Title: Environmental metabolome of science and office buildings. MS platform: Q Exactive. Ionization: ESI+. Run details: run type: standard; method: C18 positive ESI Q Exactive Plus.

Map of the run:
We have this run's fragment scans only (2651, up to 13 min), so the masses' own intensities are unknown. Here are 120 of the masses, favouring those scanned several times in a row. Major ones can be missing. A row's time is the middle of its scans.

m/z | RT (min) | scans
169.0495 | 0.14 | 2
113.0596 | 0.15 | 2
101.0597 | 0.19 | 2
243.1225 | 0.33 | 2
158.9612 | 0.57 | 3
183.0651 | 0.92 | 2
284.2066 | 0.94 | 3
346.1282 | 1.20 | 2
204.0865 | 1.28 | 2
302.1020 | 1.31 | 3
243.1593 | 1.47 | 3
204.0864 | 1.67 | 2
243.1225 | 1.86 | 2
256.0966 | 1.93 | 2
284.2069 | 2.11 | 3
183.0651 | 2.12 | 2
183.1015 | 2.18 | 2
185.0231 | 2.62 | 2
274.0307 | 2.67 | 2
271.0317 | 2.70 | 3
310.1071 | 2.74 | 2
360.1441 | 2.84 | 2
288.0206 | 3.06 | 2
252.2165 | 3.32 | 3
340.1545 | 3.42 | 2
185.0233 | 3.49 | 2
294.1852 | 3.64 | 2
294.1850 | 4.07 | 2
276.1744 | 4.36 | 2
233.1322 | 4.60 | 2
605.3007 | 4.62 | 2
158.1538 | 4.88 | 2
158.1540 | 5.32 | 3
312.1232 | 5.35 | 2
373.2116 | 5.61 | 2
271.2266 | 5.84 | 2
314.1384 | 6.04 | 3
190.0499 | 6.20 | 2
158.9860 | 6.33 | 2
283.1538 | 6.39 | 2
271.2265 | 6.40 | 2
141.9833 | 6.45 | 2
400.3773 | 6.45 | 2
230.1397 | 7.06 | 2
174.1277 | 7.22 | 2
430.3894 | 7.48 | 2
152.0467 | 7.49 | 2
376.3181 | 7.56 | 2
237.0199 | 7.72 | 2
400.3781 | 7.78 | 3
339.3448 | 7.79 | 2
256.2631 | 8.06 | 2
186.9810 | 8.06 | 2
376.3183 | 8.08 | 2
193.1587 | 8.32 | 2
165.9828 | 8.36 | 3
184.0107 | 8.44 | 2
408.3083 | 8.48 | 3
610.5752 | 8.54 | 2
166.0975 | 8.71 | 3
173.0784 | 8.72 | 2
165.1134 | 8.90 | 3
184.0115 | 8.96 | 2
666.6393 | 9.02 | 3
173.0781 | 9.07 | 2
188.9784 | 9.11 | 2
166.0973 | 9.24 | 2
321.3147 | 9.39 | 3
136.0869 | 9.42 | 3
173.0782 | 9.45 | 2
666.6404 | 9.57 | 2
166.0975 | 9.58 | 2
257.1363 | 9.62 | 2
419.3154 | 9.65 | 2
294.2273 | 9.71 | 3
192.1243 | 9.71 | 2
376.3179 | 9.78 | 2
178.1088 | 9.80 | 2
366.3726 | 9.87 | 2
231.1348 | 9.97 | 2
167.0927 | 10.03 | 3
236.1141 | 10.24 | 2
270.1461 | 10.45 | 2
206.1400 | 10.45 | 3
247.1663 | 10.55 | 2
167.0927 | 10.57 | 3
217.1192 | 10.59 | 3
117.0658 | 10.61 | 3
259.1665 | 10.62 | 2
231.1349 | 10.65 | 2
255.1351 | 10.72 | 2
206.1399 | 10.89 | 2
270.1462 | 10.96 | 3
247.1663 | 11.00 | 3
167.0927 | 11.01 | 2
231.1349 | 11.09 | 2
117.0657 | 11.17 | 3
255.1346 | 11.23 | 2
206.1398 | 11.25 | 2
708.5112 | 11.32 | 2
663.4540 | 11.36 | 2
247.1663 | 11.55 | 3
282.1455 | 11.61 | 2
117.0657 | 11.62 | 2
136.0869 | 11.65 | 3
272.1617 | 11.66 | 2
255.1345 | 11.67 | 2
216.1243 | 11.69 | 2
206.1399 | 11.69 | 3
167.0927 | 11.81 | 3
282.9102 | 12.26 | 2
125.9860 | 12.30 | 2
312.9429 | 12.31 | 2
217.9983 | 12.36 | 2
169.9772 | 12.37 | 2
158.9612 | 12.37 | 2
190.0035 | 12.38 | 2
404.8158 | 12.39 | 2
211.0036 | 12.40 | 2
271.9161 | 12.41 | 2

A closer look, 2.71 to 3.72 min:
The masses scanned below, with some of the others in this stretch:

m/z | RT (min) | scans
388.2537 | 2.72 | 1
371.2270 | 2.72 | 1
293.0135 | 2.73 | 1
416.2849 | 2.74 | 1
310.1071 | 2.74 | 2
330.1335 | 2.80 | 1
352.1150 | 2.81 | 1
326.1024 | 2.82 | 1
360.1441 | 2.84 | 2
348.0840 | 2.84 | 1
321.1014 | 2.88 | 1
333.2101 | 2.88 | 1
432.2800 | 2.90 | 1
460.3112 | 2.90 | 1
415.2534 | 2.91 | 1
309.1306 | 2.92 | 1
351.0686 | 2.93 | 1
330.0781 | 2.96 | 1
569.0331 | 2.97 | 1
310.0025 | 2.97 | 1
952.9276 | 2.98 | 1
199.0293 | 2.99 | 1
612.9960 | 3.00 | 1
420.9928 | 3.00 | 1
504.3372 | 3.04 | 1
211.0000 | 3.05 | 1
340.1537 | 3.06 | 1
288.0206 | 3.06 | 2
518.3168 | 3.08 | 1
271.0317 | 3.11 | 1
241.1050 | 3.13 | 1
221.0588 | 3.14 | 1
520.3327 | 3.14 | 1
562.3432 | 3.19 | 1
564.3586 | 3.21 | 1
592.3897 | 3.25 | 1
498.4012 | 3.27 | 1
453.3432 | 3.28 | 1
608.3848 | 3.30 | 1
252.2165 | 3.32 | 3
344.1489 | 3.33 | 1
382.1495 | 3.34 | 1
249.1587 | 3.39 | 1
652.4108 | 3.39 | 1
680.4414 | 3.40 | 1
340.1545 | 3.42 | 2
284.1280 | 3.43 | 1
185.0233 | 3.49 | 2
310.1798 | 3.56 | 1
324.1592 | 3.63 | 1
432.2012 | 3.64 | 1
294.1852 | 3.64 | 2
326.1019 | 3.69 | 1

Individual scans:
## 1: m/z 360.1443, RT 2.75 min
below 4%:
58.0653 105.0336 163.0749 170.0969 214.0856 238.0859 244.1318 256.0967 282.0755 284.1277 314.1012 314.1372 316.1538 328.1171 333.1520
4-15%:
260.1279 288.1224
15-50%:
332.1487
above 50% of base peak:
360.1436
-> Composition C19H22NO6+; not identified further. (p = 0.99).
Peaks:
- 360.1436 = C19H22NO6+ precursor
- 332.1487 = C18H22NO5+
- 328.1171 = C18H18NO5+
- 316.1538 = C18H22NO4+
- 314.1012 = C17H16NO5+
- 288.1224 = C16H18NO4+
- 284.1277 = C17H18NO3+
- 282.0755 = C16H12NO4+
- 260.1279 = C15H18NO3+
- 256.0967 = C15H14NO3+
- 238.0859 = C15H12NO2+
- 214.0856 = C13H12NO2+
- 170.0969 = C12H12N+
- 163.0749 = C10H11O2+
- 58.0653 = C3H8N+

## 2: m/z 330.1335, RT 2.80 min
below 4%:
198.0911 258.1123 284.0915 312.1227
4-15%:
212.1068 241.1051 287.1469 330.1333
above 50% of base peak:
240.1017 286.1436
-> Likely formula C18H19NO5 ([M+H]+, ion C18H20NO5+). (p = 0.74).
Peaks:
- 330.1333 = C18H20NO5+ precursor
- 286.1436 = C17H20NO3+
- 240.1017 = C15H14NO2+
- 212.1068 = C14H14NO+

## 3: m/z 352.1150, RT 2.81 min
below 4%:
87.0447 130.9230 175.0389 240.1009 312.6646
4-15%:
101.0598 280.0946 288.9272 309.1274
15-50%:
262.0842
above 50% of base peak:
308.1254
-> Comes out with scan 2, and the two masses fit one molecule, C18H19NO5, as [M+H]+ there and [M+Na]+ here. The ion is then C18H19NNaO5+.
Peaks:
- 308.1254 = C17H19NNaO3+
- 280.0946 = C15H15NNaO3+
- 262.0842 = C15H13NNaO2+
- 101.0598 = C5H9O2+

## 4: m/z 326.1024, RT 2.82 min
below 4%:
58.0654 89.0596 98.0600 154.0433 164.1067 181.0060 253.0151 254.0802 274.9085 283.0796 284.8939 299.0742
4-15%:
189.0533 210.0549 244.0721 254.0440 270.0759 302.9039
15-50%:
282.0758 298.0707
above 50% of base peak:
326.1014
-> Composition C18H16NO5+; not identified further. (p = 0.95).
Peaks:
- 326.1014 = C18H16NO5+ precursor
- 298.0707 = C16H12NO5+
- 282.0758 = C16H12NO4+
- 270.0759 = C15H12NO4+
- 254.0802 = C15H12NO3+
- 254.0440 = C14H8NO4+
- 210.0549 = C13H8NO2+

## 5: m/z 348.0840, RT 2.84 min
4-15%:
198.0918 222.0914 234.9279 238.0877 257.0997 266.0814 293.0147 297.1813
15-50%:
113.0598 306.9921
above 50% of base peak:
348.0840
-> Composition C18H15NNaO5+; not identified further. Another ion of the same compound would help confirm this. (p = 0.93).
Peaks:
- 348.0840 = C18H15NNaO5+ precursor
- 266.0814 = C16H12NO3+
- 222.0914 = C15H12NO+
- 198.0918 = C13H12NO+
- 113.0598 = C6H9O2+

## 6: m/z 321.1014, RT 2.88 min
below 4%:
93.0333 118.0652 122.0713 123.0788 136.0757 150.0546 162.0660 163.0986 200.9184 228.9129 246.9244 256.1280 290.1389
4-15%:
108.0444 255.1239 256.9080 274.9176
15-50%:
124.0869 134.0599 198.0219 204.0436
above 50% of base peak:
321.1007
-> C14H16N4O3S, [M+H]+: N4-Acetylsulfamethazine or an isomer (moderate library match). CC(O)=Nc1ccc(S(=O)(=O)Nc2nc(C)cc(C)n2)cc1. Compound class: Benzene and substituted derivatives.
Peaks:
- 321.1007 = C14H17N4O3S+ precursor
- 255.1239 = C14H15N4O+
- 204.0436 = C6H10N3O3S+
- 198.0219 = C8H8NO3S+
- 162.0660 = C8H8N3O+
- 150.0546 = C8H8NO2+
- 136.0757 = C8H10NO+
- 134.0599 = C8H8NO+
- 124.0869 = C6H10N3+
- 122.0713 = C6H8N3+
- 118.0652 = C8H8N+

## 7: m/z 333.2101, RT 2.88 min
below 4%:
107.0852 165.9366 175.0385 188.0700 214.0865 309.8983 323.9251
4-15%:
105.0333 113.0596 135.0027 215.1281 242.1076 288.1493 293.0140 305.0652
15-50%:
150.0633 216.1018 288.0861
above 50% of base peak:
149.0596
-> Best ion formula, uncertain: C16H30NO6+. What was isolated is the M+1 isotope of that ion. (p = 0.65)

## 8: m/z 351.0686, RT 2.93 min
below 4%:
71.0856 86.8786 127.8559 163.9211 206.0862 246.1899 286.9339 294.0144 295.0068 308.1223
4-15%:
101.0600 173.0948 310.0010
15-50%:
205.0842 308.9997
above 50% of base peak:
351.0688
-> Best ion formula, uncertain: C14H16NaO9+. Possibly formed in the source. (p = 0.59).
Peaks:
- 351.0688 = C14H16NaO9+ precursor
- 295.0068 = C10H8NaO9+
- 205.0842 = C10H14NaO3+
- 101.0600 = C5H9O2+
- 71.0856 = C5H11+

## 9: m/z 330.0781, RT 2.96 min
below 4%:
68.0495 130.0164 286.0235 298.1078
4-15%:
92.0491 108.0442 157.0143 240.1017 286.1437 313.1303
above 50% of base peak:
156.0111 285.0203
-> Mass differences fit C2H7N to 285.0203. Low-mass fragments fit 108.0442 C6H6NO+. Formula: undetermined. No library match.

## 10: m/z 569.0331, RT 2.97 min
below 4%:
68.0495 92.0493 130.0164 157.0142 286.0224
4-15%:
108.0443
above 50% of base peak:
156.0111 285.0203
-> Composition C20H19Cl2N8O4S2+; not identified further. (p = 1.00). Likely class: Benzene and substituted derivatives.
Peaks:
- 108.0443 = C6H6NO+

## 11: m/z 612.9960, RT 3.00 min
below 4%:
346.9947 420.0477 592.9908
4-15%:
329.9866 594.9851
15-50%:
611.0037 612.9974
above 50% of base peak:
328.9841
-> Reads as inorganic or metal-containing ion. (p = 0.80)

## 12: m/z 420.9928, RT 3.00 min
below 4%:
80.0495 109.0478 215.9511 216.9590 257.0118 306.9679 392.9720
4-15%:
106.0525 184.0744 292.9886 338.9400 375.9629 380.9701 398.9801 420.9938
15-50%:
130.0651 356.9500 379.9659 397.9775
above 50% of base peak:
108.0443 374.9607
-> Low-mass fragments fit 130.0651 C9H8N+, 108.0443 C6H6NO+. Often a marker: 130.0651 (indole methylene); isomers are possible. Formula: undetermined. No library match.

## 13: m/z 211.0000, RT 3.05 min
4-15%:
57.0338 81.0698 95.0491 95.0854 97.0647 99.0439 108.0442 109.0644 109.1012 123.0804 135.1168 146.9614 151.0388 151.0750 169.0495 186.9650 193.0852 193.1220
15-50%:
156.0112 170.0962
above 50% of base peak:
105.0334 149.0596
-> Low-mass fragments fit 99.0439 C5H7O2+, 57.0338 C3H5O+. Formula: undetermined. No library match.

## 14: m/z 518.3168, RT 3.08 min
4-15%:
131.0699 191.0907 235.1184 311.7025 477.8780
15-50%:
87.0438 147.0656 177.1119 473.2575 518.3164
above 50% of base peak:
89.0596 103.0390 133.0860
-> Likely formula C22H44O12 ([M+NH4]+, ion C22H48NO12+). (p = 0.93). Likely class: Carboxylic acids and derivatives.
Ranked candidates for C22H44O12 [M+NH4]+:
- CCOC(=O)COCCOCCOCCOCCOCCOCCOCCOCCOCCO (in silico), p=20%
- COC(=O)CCOCCOCCOCCOCCOCCOCCOCCOCCOCCO, p=3%
- other, p=77%
Peaks:
- 518.3164 = C22H48NO12+ precursor
- 473.2575 = C20H41O12+
- 235.1184 = C10H19O6+
- 191.0907 = C8H15O5+
- 177.1119 = C8H17O4+
- 147.0656 = C6H11O4+
- 133.0860 = C6H13O3+
- 131.0699 = C6H11O3+
- 103.0390 = C4H7O3+
- 89.0596 = C4H9O2+
- 87.0438 = C4H7O2+

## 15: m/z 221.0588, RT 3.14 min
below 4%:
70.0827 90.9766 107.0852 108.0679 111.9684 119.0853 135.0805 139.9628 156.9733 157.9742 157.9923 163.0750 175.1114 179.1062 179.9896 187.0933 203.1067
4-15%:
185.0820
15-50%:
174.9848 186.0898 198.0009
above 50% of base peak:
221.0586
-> Best ion formula, uncertain: C10H10ClN4+. The call may need more than this one scan.

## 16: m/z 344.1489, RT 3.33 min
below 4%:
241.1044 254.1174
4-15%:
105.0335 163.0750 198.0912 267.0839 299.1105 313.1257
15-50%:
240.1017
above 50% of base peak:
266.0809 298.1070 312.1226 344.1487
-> Likely formula C19H21NO5 ([M+H]+, ion C19H22NO5+). (p = 0.92).
Peaks:
- 344.1487 = C19H22NO5+ precursor
- 312.1226 = C18H18NO4+
- 298.1070 = C17H16NO4+
- 266.0809 = C16H12NO3+
- 240.1017 = C15H14NO2+
- 198.0912 = C13H12NO+
- 163.0750 = C10H11O2+
- 105.0335 = C7H5O+

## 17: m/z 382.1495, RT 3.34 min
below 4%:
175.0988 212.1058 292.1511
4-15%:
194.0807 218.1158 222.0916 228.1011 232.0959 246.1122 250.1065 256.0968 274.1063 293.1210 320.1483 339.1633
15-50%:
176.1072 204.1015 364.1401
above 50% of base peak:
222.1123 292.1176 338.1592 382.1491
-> Likely formula C18H23NO8 ([M+H]+, ion C18H24NO8+). (p = 0.87).
Peaks:
- 382.1491 = C18H24NO8+ precursor
- 338.1592 = C17H24NO6+
- 320.1483 = C17H22NO5+
- 292.1176 = C15H18NO5+
- 274.1063 = C15H16NO4+
- 256.0968 = C15H14NO3+
- 250.1065 = C13H16NO4+
- 246.1122 = C14H16NO3+
- 232.0959 = C13H14NO3+
- 228.1011 = C14H14NO2+
- 222.1123 = C12H16NO3+
- 222.0916 = C15H12NO+
- 204.1015 = C12H14NO2+
- 194.0807 = C10H12NO3+
- 176.1072 = C11H14NO+

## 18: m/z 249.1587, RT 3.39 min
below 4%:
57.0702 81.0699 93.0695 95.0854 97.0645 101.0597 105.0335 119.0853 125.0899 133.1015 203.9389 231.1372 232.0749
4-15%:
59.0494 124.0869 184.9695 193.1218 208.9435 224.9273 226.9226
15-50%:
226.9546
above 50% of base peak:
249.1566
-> Low-mass fragments fit 133.1015 C10H13+, 119.0853 C9H11+, 101.0597 C5H9O2+, 97.0645 C6H9O+, 95.0854 C7H11+, 93.0695 C7H9+, 81.0699 C6H9+, 59.0494 C3H7O+, 57.0702 C4H9+. Formula: undetermined. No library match.

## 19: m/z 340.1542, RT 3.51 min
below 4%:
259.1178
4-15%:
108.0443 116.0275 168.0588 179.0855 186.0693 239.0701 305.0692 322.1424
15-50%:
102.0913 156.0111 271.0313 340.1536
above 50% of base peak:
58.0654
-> Likely formula C20H21NO4 ([M+H]+, ion C20H22NO4+). (p = 0.87).
Ranked candidates for C20H21NO4 [M+H]+:
- CN(C)CC(O)COc1ccc2c(=O)cc(-c3ccccc3)oc2c1, p=45%
- other, p=55%
Peaks:
- 340.1536 = C20H22NO4+ precursor
- 239.0701 = C15H11O3+
- 179.0855 = C14H11+
- 108.0443 = C6H6NO+
- 102.0913 = C5H12NO+
- 58.0654 = C3H8N+

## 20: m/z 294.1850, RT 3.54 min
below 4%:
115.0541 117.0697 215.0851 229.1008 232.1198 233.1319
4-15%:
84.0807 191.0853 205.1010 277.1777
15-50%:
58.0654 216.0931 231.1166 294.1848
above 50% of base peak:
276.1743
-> Likely E-10-Hydroxyamitriptyline, CN(C)CCC=C1c2ccccc2CC(O)c2ccccc21 (C20H23NO, [M+H]+). (p = 0.73). Likely class: Dibenzocycloheptenes.
Ranked candidates for C20H23NO [M+H]+:
- E-10-Hydroxyamitriptyline, CN(C)CCC=C1c2ccccc2CC(O)c2ccccc21, p=73%
- CN(C)CCCC1(O)c2ccccc2C=Cc2ccccc21, p=5%
- other, p=22%
Peaks:
- 294.1848 = C20H24NO+ precursor
- 276.1743 = C20H22N+
- 231.1166 = C18H15+
- 216.0931 = C17H12+•
- 205.1010 = C16H13+
- 191.0853 = C15H11+
- 84.0807 = C5H10N+
- 58.0654 = C3H8N+ dimethyliminium

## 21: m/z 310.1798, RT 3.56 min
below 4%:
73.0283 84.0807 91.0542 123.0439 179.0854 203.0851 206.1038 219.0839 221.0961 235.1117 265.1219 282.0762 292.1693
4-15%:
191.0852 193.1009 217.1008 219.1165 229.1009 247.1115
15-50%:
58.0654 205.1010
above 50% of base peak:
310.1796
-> Composition C20H24NO2+; not identified further. (p = 1.00).
Peaks:
- 310.1796 = C20H24NO2+ precursor
- 292.1693 = C20H22NO+
- 265.1219 = C18H17O2+
- 247.1115 = C18H15O+
- 235.1117 = C17H15O+
- 229.1009 = C18H13+
- 219.1165 = C17H15+
- 217.1008 = C17H13+
- 205.1010 = C16H13+
- 193.1009 = C15H13+
- 191.0852 = C15H11+
- 91.0542 = C7H7+
- 58.0654 = C3H8N+

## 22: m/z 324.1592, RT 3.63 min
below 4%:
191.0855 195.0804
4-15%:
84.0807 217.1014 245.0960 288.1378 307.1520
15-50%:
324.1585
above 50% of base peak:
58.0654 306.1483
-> Composition C20H22NO3+; not identified further. (p = 0.99).
Peaks:
- 324.1585 = C20H22NO3+ precursor
- 306.1483 = C20H20NO2+
- 288.1378 = C20H18NO+
- 245.0960 = C18H13O+
- 217.1014 = C17H13+
- 84.0807 = C5H10N+
- 58.0654 = C3H8N+

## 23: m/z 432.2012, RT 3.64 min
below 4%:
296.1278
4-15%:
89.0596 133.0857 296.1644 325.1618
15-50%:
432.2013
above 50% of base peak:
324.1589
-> Ranked ion formulas (unconfirmed): C23H30NO7+ 0.89. Under C23H30NO7+: assigned product ions: 324.1589 C20H22NO3+, 296.1644 C19H22NO2+, 133.0857 C6H13O3+, 89.0596 C4H9O2+. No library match.

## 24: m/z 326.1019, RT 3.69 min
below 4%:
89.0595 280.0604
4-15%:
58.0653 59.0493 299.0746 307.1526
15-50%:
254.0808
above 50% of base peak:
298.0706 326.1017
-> Likely formula C18H15NO5 ([M+H]+, ion C18H16NO5+). (p = 0.78).
Peaks:
- 326.1017 = C18H16NO5+ precursor
- 298.0706 = C16H12NO5+
- 280.0604 = C16H10NO4+
- 254.0808 = C15H12NO3+
- 59.0493 = C3H7O+
- 58.0653 = C3H8N+

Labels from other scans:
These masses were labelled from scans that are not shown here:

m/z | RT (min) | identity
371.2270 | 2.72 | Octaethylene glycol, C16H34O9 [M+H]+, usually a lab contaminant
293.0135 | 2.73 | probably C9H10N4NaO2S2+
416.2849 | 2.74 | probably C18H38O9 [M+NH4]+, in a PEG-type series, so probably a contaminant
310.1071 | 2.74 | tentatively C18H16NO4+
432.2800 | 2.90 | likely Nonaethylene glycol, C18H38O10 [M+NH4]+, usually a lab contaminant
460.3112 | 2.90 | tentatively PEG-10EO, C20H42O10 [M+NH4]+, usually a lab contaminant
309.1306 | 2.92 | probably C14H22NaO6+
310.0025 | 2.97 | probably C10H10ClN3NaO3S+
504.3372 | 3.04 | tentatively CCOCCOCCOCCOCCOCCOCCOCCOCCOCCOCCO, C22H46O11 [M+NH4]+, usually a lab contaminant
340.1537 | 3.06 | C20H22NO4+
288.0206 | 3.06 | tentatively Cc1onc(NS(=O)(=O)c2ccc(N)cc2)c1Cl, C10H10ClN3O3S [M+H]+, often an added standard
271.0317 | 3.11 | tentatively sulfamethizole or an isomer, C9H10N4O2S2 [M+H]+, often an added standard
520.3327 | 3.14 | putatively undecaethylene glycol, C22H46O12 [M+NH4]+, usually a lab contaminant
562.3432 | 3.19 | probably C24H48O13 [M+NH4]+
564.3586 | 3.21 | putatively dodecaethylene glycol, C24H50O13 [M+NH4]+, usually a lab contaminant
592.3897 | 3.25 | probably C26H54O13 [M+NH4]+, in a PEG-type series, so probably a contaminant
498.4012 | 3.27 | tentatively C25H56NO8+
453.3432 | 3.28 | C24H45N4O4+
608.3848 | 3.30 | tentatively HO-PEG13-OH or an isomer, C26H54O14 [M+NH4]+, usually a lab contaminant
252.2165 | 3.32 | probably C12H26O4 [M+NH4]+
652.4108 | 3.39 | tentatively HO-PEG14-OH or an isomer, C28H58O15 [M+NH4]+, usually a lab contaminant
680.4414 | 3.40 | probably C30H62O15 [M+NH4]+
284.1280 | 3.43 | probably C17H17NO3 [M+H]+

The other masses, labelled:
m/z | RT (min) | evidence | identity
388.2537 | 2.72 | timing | probably [M+NH4]+ of the molecule that gives 371.2270 (Octaethylene glycol), usually a lab contaminant
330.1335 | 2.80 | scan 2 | probably C18H19NO5 [M+H]+
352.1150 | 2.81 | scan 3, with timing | probably [M+Na]+ of the molecule that gives 330.1335 (C18H19NO5)
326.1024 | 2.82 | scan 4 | C18H16NO5+
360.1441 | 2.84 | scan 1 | C19H22NO6+
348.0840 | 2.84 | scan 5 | probably C18H15NNaO5+
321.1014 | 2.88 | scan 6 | tentatively N4-Acetylsulfamethazine or an isomer, C14H16N4O3S [M+H]+
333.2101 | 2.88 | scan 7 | perhaps an isotope peak of C16H30NO6+
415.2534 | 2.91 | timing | probably [M+H]+ of the molecule that gives 432.2800 (likely Nonaethylene glycol), usually a lab contaminant
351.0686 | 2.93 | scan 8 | tentatively C14H16NaO9+
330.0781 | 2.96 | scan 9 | not assigned
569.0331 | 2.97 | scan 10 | C20H19Cl2N8O4S2+
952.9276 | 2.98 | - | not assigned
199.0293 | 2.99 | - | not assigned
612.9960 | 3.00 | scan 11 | probably an inorganic or metal-containing ion
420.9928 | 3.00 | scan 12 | not assigned
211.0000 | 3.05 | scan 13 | not assigned
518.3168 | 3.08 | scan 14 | probably C22H44O12 [M+NH4]+
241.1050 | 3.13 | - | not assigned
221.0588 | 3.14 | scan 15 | tentatively C10H10ClN4+
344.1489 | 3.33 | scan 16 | probably C19H21NO5 [M+H]+
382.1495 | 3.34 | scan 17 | probably C18H23NO8 [M+H]+
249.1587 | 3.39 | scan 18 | not assigned
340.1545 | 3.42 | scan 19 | probably C20H21NO4 [M+H]+
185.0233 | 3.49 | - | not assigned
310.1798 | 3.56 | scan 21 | C20H24NO2+
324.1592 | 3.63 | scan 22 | C20H22NO3+
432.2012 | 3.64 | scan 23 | not assigned
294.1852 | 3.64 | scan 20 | likely E-10-Hydroxyamitriptyline, C20H23NO [M+H]+
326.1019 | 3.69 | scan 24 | probably C18H15NO5 [M+H]+

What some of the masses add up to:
- At 2.72 min, 2 masses probably come from one molecule, Octaethylene glycol (C16H34O9), usually a lab contaminant: 371.2270 [M+H]+ and 388.2537 [M+NH4]+.
- At 2.80 min, 2 masses probably come from one molecule, C18H19NO5: 330.1335 [M+H]+ and 352.1150 [M+Na]+.
- At 2.90 min, 2 masses probably come from one molecule, likely Nonaethylene glycol (C18H38O10), usually a lab contaminant: 432.2800 [M+NH4]+ and 415.2534 [M+H]+.